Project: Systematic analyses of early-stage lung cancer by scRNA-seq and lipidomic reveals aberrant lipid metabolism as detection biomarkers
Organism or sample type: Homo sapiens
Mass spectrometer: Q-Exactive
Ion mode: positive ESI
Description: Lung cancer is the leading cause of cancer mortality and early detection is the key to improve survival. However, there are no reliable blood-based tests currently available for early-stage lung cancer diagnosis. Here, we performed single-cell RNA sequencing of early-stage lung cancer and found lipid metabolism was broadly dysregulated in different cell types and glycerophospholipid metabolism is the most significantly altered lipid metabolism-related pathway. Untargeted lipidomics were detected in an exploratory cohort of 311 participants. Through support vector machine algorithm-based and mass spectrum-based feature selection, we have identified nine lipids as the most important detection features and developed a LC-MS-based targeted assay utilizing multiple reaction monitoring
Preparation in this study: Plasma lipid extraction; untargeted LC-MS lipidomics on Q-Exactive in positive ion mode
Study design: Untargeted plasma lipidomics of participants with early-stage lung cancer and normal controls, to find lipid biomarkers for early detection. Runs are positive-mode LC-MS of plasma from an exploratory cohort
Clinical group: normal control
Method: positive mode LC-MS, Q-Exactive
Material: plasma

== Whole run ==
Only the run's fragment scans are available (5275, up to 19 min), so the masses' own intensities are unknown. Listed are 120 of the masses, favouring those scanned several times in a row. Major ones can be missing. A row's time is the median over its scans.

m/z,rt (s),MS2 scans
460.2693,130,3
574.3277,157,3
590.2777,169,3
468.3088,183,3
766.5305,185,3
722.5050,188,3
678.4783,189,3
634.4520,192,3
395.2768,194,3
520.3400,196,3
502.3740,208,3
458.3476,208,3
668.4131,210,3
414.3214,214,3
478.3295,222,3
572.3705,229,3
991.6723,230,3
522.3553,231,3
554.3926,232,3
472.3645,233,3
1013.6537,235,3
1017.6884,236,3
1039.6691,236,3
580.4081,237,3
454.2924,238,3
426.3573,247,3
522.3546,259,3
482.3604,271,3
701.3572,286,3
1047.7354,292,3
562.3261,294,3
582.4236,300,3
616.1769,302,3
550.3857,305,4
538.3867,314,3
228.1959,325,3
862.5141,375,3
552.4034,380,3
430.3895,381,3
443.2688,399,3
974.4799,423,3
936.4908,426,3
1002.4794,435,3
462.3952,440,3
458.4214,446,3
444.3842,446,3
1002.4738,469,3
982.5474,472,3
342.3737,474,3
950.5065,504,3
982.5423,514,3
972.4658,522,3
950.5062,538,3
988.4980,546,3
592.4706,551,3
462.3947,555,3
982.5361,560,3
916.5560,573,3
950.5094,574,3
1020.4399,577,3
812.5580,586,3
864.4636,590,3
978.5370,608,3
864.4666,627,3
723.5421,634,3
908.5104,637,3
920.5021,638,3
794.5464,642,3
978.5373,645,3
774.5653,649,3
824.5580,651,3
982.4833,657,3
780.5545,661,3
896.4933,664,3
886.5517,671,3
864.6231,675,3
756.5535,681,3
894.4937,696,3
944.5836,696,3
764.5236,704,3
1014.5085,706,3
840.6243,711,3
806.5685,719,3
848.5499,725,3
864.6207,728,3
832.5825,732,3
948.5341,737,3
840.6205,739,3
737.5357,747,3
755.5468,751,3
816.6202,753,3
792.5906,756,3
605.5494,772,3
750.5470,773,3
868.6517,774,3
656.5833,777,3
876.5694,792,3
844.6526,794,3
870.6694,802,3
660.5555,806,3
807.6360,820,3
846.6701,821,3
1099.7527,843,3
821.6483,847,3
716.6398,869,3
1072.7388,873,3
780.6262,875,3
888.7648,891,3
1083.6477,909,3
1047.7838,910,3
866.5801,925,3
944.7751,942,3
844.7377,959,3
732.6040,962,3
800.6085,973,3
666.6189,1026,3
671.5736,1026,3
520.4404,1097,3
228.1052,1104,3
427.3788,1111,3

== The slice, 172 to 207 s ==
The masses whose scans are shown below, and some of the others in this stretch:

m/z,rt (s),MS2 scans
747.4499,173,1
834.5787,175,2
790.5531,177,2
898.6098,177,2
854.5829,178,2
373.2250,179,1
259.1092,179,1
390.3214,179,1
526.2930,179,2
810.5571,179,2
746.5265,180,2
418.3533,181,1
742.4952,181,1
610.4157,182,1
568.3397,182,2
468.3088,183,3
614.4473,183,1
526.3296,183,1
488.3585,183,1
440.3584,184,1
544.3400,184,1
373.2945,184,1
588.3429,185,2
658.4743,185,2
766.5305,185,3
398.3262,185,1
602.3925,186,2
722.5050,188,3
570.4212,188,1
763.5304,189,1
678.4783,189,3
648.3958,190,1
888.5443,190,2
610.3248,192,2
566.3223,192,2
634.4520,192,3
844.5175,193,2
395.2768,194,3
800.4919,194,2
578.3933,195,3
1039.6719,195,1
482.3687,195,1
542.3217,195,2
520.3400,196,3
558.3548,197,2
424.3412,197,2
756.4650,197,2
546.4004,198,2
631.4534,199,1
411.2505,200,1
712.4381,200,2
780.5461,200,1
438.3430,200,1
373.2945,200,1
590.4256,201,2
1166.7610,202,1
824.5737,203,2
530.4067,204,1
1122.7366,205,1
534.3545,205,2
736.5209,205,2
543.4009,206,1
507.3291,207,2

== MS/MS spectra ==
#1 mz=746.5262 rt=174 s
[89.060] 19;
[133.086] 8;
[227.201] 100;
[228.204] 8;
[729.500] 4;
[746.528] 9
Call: Likely CCCCCCCCCCCC(=O)OCCOCCOCCOCCOCCOCCOCCOCCOCCOCCOCCOCCO or a close isomer (C36H72O14, [M+NH4]+). Class: Fatty Acyls.
Peak formulas, by exact mass:
- 746.528 precursor
- 227.201 C14H27O2+
- 133.086 C6H13O3+
- 89.060 C4H9O2+

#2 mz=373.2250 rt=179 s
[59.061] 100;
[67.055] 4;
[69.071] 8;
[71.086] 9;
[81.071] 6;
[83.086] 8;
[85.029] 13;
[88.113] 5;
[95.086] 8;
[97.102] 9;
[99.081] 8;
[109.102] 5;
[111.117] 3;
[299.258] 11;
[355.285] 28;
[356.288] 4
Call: Best ion formula, uncertain: C18H34N2O4P+. This ion alone may not settle the call.
Peak formulas, by exact mass:
- 109.102 C8H13+
- 99.081 C6H11O+
- 97.102 C7H13+
- 95.086 C7H11+
- 88.113 C5H14N+
- 83.086 C6H11+
- 81.071 C6H9+
- 71.086 C5H11+
- 69.071 C5H9+
- 59.061 C2H7N2+

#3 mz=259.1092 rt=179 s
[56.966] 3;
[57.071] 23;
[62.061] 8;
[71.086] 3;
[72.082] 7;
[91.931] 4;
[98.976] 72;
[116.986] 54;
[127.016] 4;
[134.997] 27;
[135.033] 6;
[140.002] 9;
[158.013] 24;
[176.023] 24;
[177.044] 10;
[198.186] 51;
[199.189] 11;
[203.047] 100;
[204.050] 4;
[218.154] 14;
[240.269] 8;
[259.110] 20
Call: Tentatively (4-tert-butylphenyl) dimethyl phosphate, COP(=O)(OC)Oc1ccc(C(C)(C)C)cc1 (C12H19O4P, [M+H]+).

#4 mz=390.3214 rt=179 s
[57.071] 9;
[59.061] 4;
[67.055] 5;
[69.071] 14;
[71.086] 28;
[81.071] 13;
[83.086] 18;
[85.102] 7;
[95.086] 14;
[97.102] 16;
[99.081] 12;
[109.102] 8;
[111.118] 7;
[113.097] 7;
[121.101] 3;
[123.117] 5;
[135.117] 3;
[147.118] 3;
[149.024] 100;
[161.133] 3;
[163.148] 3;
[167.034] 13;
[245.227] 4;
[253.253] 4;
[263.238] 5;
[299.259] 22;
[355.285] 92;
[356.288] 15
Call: Likely formula C21H40O5 ([M+NH4]+, ion C21H44NO5+).
Peak formulas, by exact mass:
- 355.285 C21H39O4+ (H2O + NH3 lost)
- 299.259 C18H35O3+ (C3H9NO2 lost)
- 263.238 C18H31O+
- 245.227 C18H29+
- 123.117 C9H15+
- 113.097 C7H13O+
- 111.118 C8H15+
- 109.102 C8H13+
- 99.081 C6H11O+
- 97.102 C7H13+
- 95.086 C7H11+
- 85.102 C6H13+
- 83.086 C6H11+
- 81.071 C6H9+
- 71.086 C5H11+
- 69.071 C5H9+
- 67.055 C5H7+
- 57.071 C4H9+

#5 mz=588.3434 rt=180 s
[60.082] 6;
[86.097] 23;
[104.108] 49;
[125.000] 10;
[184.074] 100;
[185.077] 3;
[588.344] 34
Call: Small ions: 104.108 C5H14NO+, 86.097 C5H12N+, 60.082 C3H10N+.

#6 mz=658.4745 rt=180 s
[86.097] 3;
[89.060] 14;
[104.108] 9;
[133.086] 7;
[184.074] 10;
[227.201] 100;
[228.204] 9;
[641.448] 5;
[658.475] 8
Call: Tentatively CCCCCCCCCCCC(=O)OCCOCCOCCOCCOCCOCCOCCOCCOCCOCCO or a related isomer (C32H64O12, [M+NH4]+). Class: Fatty Acyls.
Peak formulas, by exact mass:
- 658.475 precursor
- 641.448 C32H65O12+ (NH3 lost)
- 227.201 C14H27O2+
- 133.086 C6H13O3+
- 89.060 C4H9O2+

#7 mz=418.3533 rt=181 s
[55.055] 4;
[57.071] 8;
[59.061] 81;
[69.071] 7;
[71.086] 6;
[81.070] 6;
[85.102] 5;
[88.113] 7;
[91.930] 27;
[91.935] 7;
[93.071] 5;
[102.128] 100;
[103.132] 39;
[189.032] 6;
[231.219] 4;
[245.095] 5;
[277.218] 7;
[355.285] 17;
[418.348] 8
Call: Small ions: 102.128 C6H16N+, 88.113 C5H14N+, 85.102 C6H13+, 81.070 C6H9+, 71.086 C5H11+, 69.071 C5H9+, 59.061 C2H7N2+, 57.071 C4H9+.

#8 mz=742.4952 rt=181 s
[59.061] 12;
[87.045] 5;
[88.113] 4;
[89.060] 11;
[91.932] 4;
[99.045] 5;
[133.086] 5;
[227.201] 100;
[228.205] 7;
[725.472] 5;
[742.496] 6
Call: Likely formula C36H68O14 ([M+NH4]+, ion C36H72NO14+).
Peak formulas, by exact mass:
- 742.496 precursor
- 725.472 C36H69O14+ (NH3 lost)
- 227.201 C14H27O2+
- 133.086 C6H13O3+
- 99.045 C5H7O2+
- 89.060 C4H9O2+
- 87.045 C4H7O2+

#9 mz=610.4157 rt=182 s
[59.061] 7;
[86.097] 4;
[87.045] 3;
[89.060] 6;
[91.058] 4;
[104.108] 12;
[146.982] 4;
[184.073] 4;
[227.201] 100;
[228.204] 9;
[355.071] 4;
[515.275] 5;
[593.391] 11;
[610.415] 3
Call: Likely formula C30H56O11 ([M+NH4]+, ion C30H60NO11+).
Peak formulas, by exact mass:
- 610.415 precursor
- 593.391 C30H57O11+ (NH3 lost)
- 227.201 C14H27O2+
- 89.060 C4H9O2+
Structure candidates for C30H56O11 [M+NH4]+, most likely first:
- 16% CCCCCCCCCCCC(=O)OCCOCCOCCOCCOCCOCCOC(=O)CCCCC(=O)O
- 84% other

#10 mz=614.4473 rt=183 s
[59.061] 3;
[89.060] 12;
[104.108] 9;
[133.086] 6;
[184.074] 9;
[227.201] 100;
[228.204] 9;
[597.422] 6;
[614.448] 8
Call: Tentatively CCCCCCCCCCCC(=O)OCCOCCOCCOCCOCCOCCOCCOCCOCCO or a related isomer (C30H60O11, [M+NH4]+). Class: Fatty Acyls.
Peak formulas, by exact mass:
- 614.448 precursor
- 597.422 C30H61O11+ (NH3 lost)
- 227.201 C14H27O2+
- 133.086 C6H13O3+
- 89.060 C4H9O2+

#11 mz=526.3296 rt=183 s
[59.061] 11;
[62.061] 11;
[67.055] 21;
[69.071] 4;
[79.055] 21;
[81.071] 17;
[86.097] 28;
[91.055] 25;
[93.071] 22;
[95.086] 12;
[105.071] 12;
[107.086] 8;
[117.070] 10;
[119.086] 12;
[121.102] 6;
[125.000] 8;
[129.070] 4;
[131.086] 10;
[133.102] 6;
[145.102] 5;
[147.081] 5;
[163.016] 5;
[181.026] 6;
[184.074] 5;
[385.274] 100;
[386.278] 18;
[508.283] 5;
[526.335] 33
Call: Tentatively the lipid LPC 20:4 (C28H50NO7P, [M+H-H2O]+). This ion alone may not settle the call.
Peak formulas, by exact mass:
- 526.335 precursor
- 184.074 C5H15NO4P+
- 181.026 C5H10O5P+
- 163.016 C5H8O4P+
- 147.081 C10H11O+
- 145.102 C11H13+
- 133.102 C10H13+
- 131.086 C10H11+
- 129.070 C10H9+
- 125.000 C2H6O4P+
- 121.102 C9H13+
- 119.086 C9H11+
- 117.070 C9H9+
- 107.086 C8H11+
- 105.071 C8H9+
- 95.086 C7H11+
- 93.071 C7H9+
- 91.055 C7H7+
- 86.097 C5H12N+
- 81.071 C6H9+
- 79.055 C6H7+
- 69.071 C5H9+
- 67.055 C5H7+
- 62.061 C2H8NO+

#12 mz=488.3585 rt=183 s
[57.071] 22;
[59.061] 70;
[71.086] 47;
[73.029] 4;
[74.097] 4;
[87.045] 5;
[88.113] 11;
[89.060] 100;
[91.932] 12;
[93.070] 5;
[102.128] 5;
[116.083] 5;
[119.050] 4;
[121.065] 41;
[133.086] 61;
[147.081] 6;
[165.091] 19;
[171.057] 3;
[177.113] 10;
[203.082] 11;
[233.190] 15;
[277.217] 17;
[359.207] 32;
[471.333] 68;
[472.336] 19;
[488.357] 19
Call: [M+NH4]+ of C26H46O7, probably CC(C)(C)CC(C)(C)c1ccc(OCCOCCOCCOCCOCCOCCO)cc1. Class: Benzene and substituted derivatives.
Peak formulas, by exact mass:
- 488.357 precursor
- 471.333 C26H47O7+ (NH3 lost)
- 359.207 C18H31O7+ from *c1ccc(OCCOCCOCCOCCOCCOCCO)cc1
- 233.190 C16H25O+ from *CCOc1ccc(C(C)(C)CC(C)(C)C)cc1
- 165.091 C10H13O2+
- 147.081 C10H11O+
- 121.065 C8H9O+
- 119.050 C8H7O+
- 93.070 C7H9+
- 87.045 C4H7O2+
- 73.029 C3H5O2+
- 71.086 C5H11+ from *CC(C)(C)C
- 57.071 C4H9+ from *C(C)(C)C
Structure candidates for C26H46O7 [M+NH4]+, most likely first:
- 77% CC(C)(C)CC(C)(C)c1ccc(OCCOCCOCCOCCOCCOCCO)cc1
- 23% other

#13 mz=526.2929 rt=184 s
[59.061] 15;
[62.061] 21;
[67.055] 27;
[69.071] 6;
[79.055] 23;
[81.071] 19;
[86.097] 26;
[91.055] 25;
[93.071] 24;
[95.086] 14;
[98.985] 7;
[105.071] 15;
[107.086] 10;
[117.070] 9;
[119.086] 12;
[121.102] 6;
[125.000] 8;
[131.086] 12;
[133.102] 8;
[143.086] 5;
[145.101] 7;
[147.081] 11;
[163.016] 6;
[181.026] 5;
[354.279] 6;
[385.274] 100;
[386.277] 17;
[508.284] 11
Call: The ion is C27H45NO7P+. Class: Glycerophospholipids.
Peak formulas, by exact mass:
- 508.284 C27H43NO6P+ (H2O lost)
- 181.026 C5H10O5P+
- 163.016 C5H8O4P+
- 147.081 C10H11O+
- 145.101 C11H13+
- 143.086 C11H11+
- 133.102 C10H13+
- 131.086 C10H11+
- 125.000 C2H6O4P+
- 121.102 C9H13+
- 119.086 C9H11+
- 117.070 C9H9+
- 107.086 C8H11+
- 105.071 C8H9+
- 98.985 H4O4P+
- 95.086 C7H11+
- 93.071 C7H9+
- 91.055 C7H7+
- 86.097 C5H12N+
- 81.071 C6H9+
- 79.055 C6H7+
- 69.071 C5H9+
- 67.055 C5H7+
- 62.061 C2H8NO+

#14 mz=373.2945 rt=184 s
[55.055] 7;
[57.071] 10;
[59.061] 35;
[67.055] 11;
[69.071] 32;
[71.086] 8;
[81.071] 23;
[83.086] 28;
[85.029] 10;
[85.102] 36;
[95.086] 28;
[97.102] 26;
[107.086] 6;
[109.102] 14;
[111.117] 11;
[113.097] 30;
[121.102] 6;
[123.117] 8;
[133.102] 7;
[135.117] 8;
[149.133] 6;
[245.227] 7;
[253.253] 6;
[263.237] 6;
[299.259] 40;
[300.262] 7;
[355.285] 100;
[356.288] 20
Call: Tentatively the lipid MG 18:1;O (C21H40O5, [M+H]+).
Peak formulas, by exact mass:
- 355.285 C21H39O4+ (H2O lost)
- 299.259 C18H35O3+ (C3H6O2 lost)
- 263.237 C18H31O+
- 253.253 C17H33O+
- 245.227 C18H29+
- 149.133 C11H17+
- 135.117 C10H15+
- 133.102 C10H13+
- 123.117 C9H15+
- 121.102 C9H13+
- 113.097 C7H13O+
- 111.117 C8H15+
- 109.102 C8H13+
- 107.086 C8H11+
- 97.102 C7H13+
- 95.086 C7H11+
- 85.102 C6H13+
- 85.029 C4H5O2+
- 83.086 C6H11+
- 81.071 C6H9+
- 71.086 C5H11+
- 69.071 C5H9+
- 67.055 C5H7+
- 57.071 C4H9+
- 55.055 C4H7+

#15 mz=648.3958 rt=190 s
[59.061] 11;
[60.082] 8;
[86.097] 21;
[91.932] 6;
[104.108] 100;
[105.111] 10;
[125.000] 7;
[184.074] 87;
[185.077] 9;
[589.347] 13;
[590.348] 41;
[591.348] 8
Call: Small ions: 104.108 C5H14NO+, 86.097 C5H12N+, 60.082 C3H10N+, 59.061 C2H7N2+.

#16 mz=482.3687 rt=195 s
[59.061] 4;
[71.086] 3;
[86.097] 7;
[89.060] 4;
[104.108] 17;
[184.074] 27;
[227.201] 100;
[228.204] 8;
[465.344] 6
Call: Tentatively CCCCCCCCCCCC(=O)OCCOCCOCCOCCOCCOCCO or a related isomer (C24H48O8, [M+NH4]+). Class: Fatty Acyls.
Peak formulas, by exact mass:
- 465.344 C24H49O8+ (NH3 lost)
- 227.201 C14H27O2+
- 89.060 C4H9O2+

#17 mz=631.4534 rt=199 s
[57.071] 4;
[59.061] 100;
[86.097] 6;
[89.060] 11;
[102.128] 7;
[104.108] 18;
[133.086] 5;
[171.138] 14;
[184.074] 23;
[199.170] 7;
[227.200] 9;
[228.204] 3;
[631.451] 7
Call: Best ion formula, uncertain: C33H63N2O9+. This ion alone may not settle the call.
Peak formulas, by exact mass:
- 631.451 precursor
- 227.200 C14H27O2+
- 199.170 C12H23O2+
- 171.138 C10H19O2+
- 104.108 C5H14NO+
- 102.128 C6H16N+
- 86.097 C5H12N+
- 59.061 C2H7N2+

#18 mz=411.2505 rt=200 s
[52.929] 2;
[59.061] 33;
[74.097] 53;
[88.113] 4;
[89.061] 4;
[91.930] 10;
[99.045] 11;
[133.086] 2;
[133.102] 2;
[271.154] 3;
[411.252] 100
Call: The ion is C21H40KO5+. This ion alone may not settle the call.

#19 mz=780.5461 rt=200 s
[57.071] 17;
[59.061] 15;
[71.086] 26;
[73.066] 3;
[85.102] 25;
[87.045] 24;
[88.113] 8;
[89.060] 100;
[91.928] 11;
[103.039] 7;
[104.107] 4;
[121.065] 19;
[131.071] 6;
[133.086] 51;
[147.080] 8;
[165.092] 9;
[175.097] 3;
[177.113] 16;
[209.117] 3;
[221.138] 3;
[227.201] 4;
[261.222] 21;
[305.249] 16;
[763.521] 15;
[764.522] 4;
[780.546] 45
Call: Best ion formula, uncertain: C40H78NO13+.
Peak formulas, by exact mass:
- 780.546 precursor
- 763.521 C40H75O13+ (NH3 lost)
- 305.249 C20H33O2+
- 261.222 C18H29O+
- 177.113 C8H17O4+
- 165.092 C10H13O2+
- 133.086 C6H13O3+
- 131.071 C6H11O3+
- 121.065 C8H9O+
- 103.039 C4H7O3+
- 89.060 C4H9O2+
- 87.045 C4H7O2+
- 85.102 C6H13+
- 71.086 C5H11+
- 57.071 C4H9+

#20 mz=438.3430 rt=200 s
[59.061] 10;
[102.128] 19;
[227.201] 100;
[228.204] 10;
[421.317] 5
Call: Likely CCCCCCCCCCCC(=O)OCCOCCOCCOCCOCCO or a close isomer (C22H44O7, [M+NH4]+). Class: Fatty Acyls.
Peak formulas, by exact mass:
- 421.317 C22H45O7+ (NH3 lost)
- 227.201 C14H27O2+

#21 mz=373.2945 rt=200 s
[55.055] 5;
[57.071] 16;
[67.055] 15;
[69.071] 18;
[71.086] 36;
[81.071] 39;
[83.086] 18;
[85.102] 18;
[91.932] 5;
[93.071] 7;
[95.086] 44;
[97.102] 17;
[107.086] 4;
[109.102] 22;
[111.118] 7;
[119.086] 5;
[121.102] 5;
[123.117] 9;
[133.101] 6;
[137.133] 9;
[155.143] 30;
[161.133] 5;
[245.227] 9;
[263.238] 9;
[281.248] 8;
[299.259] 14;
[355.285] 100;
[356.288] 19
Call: Lipid MG 18:1;O (C21H40O5, [M+H]+); chains and positions are not fixed.
Peak formulas, by exact mass:
- 355.285 C21H39O4+ (H2O lost)
- 299.259 C18H35O3+ (C3H6O2 lost)
- 281.248 C18H33O2+ (C3H8O3 lost)
- 263.238 C18H31O+
- 245.227 C18H29+
- 161.133 C12H17+
- 155.143 C10H19O+
- 137.133 C10H17+
- 133.101 C10H13+
- 123.117 C9H15+
- 121.102 C9H13+
- 119.086 C9H11+
- 111.118 C8H15+
- 109.102 C8H13+
- 107.086 C8H11+
- 97.102 C7H13+
- 95.086 C7H11+
- 93.071 C7H9+
- 85.102 C6H13+
- 83.086 C6H11+
- 81.071 C6H9+
- 71.086 C5H11+
- 69.071 C5H9+
- 67.055 C5H7+
- 57.071 C4H9+
- 55.055 C4H7+

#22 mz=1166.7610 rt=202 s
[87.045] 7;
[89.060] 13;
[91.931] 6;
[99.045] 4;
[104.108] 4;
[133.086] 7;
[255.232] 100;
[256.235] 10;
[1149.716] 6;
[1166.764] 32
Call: Small ions: 89.060 C4H9O2+, 87.045 C4H7O2+.

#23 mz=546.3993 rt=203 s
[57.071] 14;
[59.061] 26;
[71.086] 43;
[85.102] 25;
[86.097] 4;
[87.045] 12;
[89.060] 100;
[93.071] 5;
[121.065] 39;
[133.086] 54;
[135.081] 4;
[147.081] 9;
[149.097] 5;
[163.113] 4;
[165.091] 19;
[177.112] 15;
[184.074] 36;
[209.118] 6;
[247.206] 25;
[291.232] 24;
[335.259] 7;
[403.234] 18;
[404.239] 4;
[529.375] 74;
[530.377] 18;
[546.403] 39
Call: Level 3: related to the [M+NH4]+ ion of Nonoxynol-9, CCCCCCCCCc1ccc(OCCOCCOCCOCCOCCOCCOCCOCCOCCO)cc1, with -C4H8O2 (-88.0524 Da). Formula C29H52O8, [M+NH4]+. The link is tentative.
Peak formulas, by exact mass:
- 546.403 precursor
- 529.375 C29H53O8+ (NH3 lost)
- 403.234 C20H35O8+
- 291.232 C19H31O2+
- 247.206 C17H27O+
- 209.118 C12H17O3+
- 165.091 C10H13O2+
- 163.113 C11H15O+
- 149.097 C10H13O+
- 147.081 C10H11O+
- 135.081 C9H11O+
- 121.065 C8H9O+
- 93.071 C7H9+
- 87.045 C4H7O2+
- 85.102 C6H13+
- 71.086 C5H11+
- 57.071 C4H9+

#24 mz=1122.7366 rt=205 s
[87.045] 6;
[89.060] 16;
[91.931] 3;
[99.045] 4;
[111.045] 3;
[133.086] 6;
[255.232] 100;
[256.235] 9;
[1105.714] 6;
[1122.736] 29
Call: Small ions: 89.060 C4H9O2+, 87.045 C4H7O2+.

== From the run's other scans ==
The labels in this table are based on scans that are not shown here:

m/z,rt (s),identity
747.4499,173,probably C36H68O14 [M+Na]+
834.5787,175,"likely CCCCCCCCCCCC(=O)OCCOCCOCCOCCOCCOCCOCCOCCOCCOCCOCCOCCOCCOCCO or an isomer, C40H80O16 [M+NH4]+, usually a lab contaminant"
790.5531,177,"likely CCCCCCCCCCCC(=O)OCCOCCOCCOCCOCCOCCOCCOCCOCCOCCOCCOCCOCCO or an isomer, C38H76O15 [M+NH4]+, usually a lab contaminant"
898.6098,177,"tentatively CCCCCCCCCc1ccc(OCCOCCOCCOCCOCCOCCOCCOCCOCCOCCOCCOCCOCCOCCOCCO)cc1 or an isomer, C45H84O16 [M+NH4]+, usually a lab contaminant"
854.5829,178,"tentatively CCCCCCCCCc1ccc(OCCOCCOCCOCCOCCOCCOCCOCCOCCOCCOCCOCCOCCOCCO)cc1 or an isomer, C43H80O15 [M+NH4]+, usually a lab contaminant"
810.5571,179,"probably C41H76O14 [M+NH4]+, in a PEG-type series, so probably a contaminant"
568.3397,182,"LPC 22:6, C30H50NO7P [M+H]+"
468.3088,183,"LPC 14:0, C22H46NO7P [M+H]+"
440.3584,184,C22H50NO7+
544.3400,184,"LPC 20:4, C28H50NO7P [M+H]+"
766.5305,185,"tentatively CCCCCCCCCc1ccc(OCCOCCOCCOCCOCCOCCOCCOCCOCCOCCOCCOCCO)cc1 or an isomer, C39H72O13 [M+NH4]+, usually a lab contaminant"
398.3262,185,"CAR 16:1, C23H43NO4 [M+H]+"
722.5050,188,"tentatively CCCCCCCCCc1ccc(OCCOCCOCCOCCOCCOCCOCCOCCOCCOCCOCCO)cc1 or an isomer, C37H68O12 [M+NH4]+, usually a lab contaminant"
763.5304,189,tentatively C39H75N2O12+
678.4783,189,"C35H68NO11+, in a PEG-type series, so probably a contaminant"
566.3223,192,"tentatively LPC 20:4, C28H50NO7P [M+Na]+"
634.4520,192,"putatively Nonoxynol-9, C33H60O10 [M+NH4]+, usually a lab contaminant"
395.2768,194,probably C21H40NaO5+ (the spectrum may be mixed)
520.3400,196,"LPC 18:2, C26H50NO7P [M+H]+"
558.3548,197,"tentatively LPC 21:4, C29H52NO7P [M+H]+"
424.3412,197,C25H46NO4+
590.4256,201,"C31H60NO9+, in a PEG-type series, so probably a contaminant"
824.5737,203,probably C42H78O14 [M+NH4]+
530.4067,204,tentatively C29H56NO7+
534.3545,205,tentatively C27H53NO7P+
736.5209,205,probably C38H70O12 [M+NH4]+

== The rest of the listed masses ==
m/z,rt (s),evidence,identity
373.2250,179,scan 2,tentatively C18H34N2O4P+
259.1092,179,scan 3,"tentatively (4-tert-butylphenyl) dimethyl phosphate, C12H19O4P [M+H]+"
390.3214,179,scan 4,probably C21H40O5 [M+NH4]+
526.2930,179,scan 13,C27H45NO7P+
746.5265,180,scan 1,"likely CCCCCCCCCCCC(=O)OCCOCCOCCOCCOCCOCCOCCOCCOCCOCCOCCOCCO or an isomer, C36H72O14 [M+NH4]+, usually a lab contaminant"
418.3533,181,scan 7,unlabelled
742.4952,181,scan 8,probably C36H68O14 [M+NH4]+
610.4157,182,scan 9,probably C30H56O11 [M+NH4]+
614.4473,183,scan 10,"tentatively CCCCCCCCCCCC(=O)OCCOCCOCCOCCOCCOCCOCCOCCOCCO or an isomer, C30H60O11 [M+NH4]+, usually a lab contaminant"
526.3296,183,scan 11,"tentatively LPC 20:4, C28H50NO7P [M+H-H2O]+"
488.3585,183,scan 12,"likely CC(C)(C)CC(C)(C)c1ccc(OCCOCCOCCOCCOCCOCCO)cc1, C26H46O7 [M+NH4]+, usually a lab contaminant"
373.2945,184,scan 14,"tentatively MG 18:1;O, C21H40O5 [M+H]+"
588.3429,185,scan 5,unlabelled
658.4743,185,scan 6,"tentatively CCCCCCCCCCCC(=O)OCCOCCOCCOCCOCCOCCOCCOCCOCCOCCO or an isomer, C32H64O12 [M+NH4]+, usually a lab contaminant"
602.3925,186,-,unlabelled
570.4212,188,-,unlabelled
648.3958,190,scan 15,unlabelled
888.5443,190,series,"probably an ethoxylated polymer, in a series 44.026 Da apart in neutral mass"
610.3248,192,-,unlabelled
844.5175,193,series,"probably an ethoxylated polymer, in a series 44.026 Da apart in neutral mass"
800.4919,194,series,"probably an ethoxylated polymer, in a series 44.026 Da apart in neutral mass"
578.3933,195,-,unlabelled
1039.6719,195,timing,probably [2M+H]+ of the molecule that gives 520.3400 (LPC 18:2)
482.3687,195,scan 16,"tentatively CCCCCCCCCCCC(=O)OCCOCCOCCOCCOCCOCCO or an isomer, C24H48O8 [M+NH4]+, usually a lab contaminant"
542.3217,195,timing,probably [M+Na]+ of the molecule that gives 520.3400 (LPC 18:2)
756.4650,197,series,"probably an ethoxylated polymer, in a series 44.026 Da apart in neutral mass"
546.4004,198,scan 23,"probably C29H52O8 [M+NH4]+, in a PEG-type series, so probably a contaminant"
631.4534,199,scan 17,tentatively C33H63N2O9+
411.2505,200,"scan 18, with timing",probably [M+K]+ of the molecule that gives 373.2945 (MG 18:1;O)
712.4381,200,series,"probably an ethoxylated polymer, in a series 44.026 Da apart in neutral mass"
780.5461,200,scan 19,tentatively C40H78NO13+
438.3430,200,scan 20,"likely CCCCCCCCCCCC(=O)OCCOCCOCCOCCOCCO or an isomer, C22H44O7 [M+NH4]+, usually a lab contaminant"
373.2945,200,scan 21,"MG 18:1;O, C21H40O5 [M+H]+"
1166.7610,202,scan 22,unlabelled
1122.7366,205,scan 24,unlabelled
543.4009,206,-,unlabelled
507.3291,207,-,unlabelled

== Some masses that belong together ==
- At 196 s, 3 masses probably come from one molecule, LPC 18:2 (C26H50NO7P): 520.3400 [M+H]+, 542.3217 [M+Na]+ and 1039.6719 [2M+H]+.
- At 200 s, 2 masses probably come from one molecule, MG 18:1;O (C21H40O5): 373.2945 [M+H]+ and 411.2505 [M+K]+.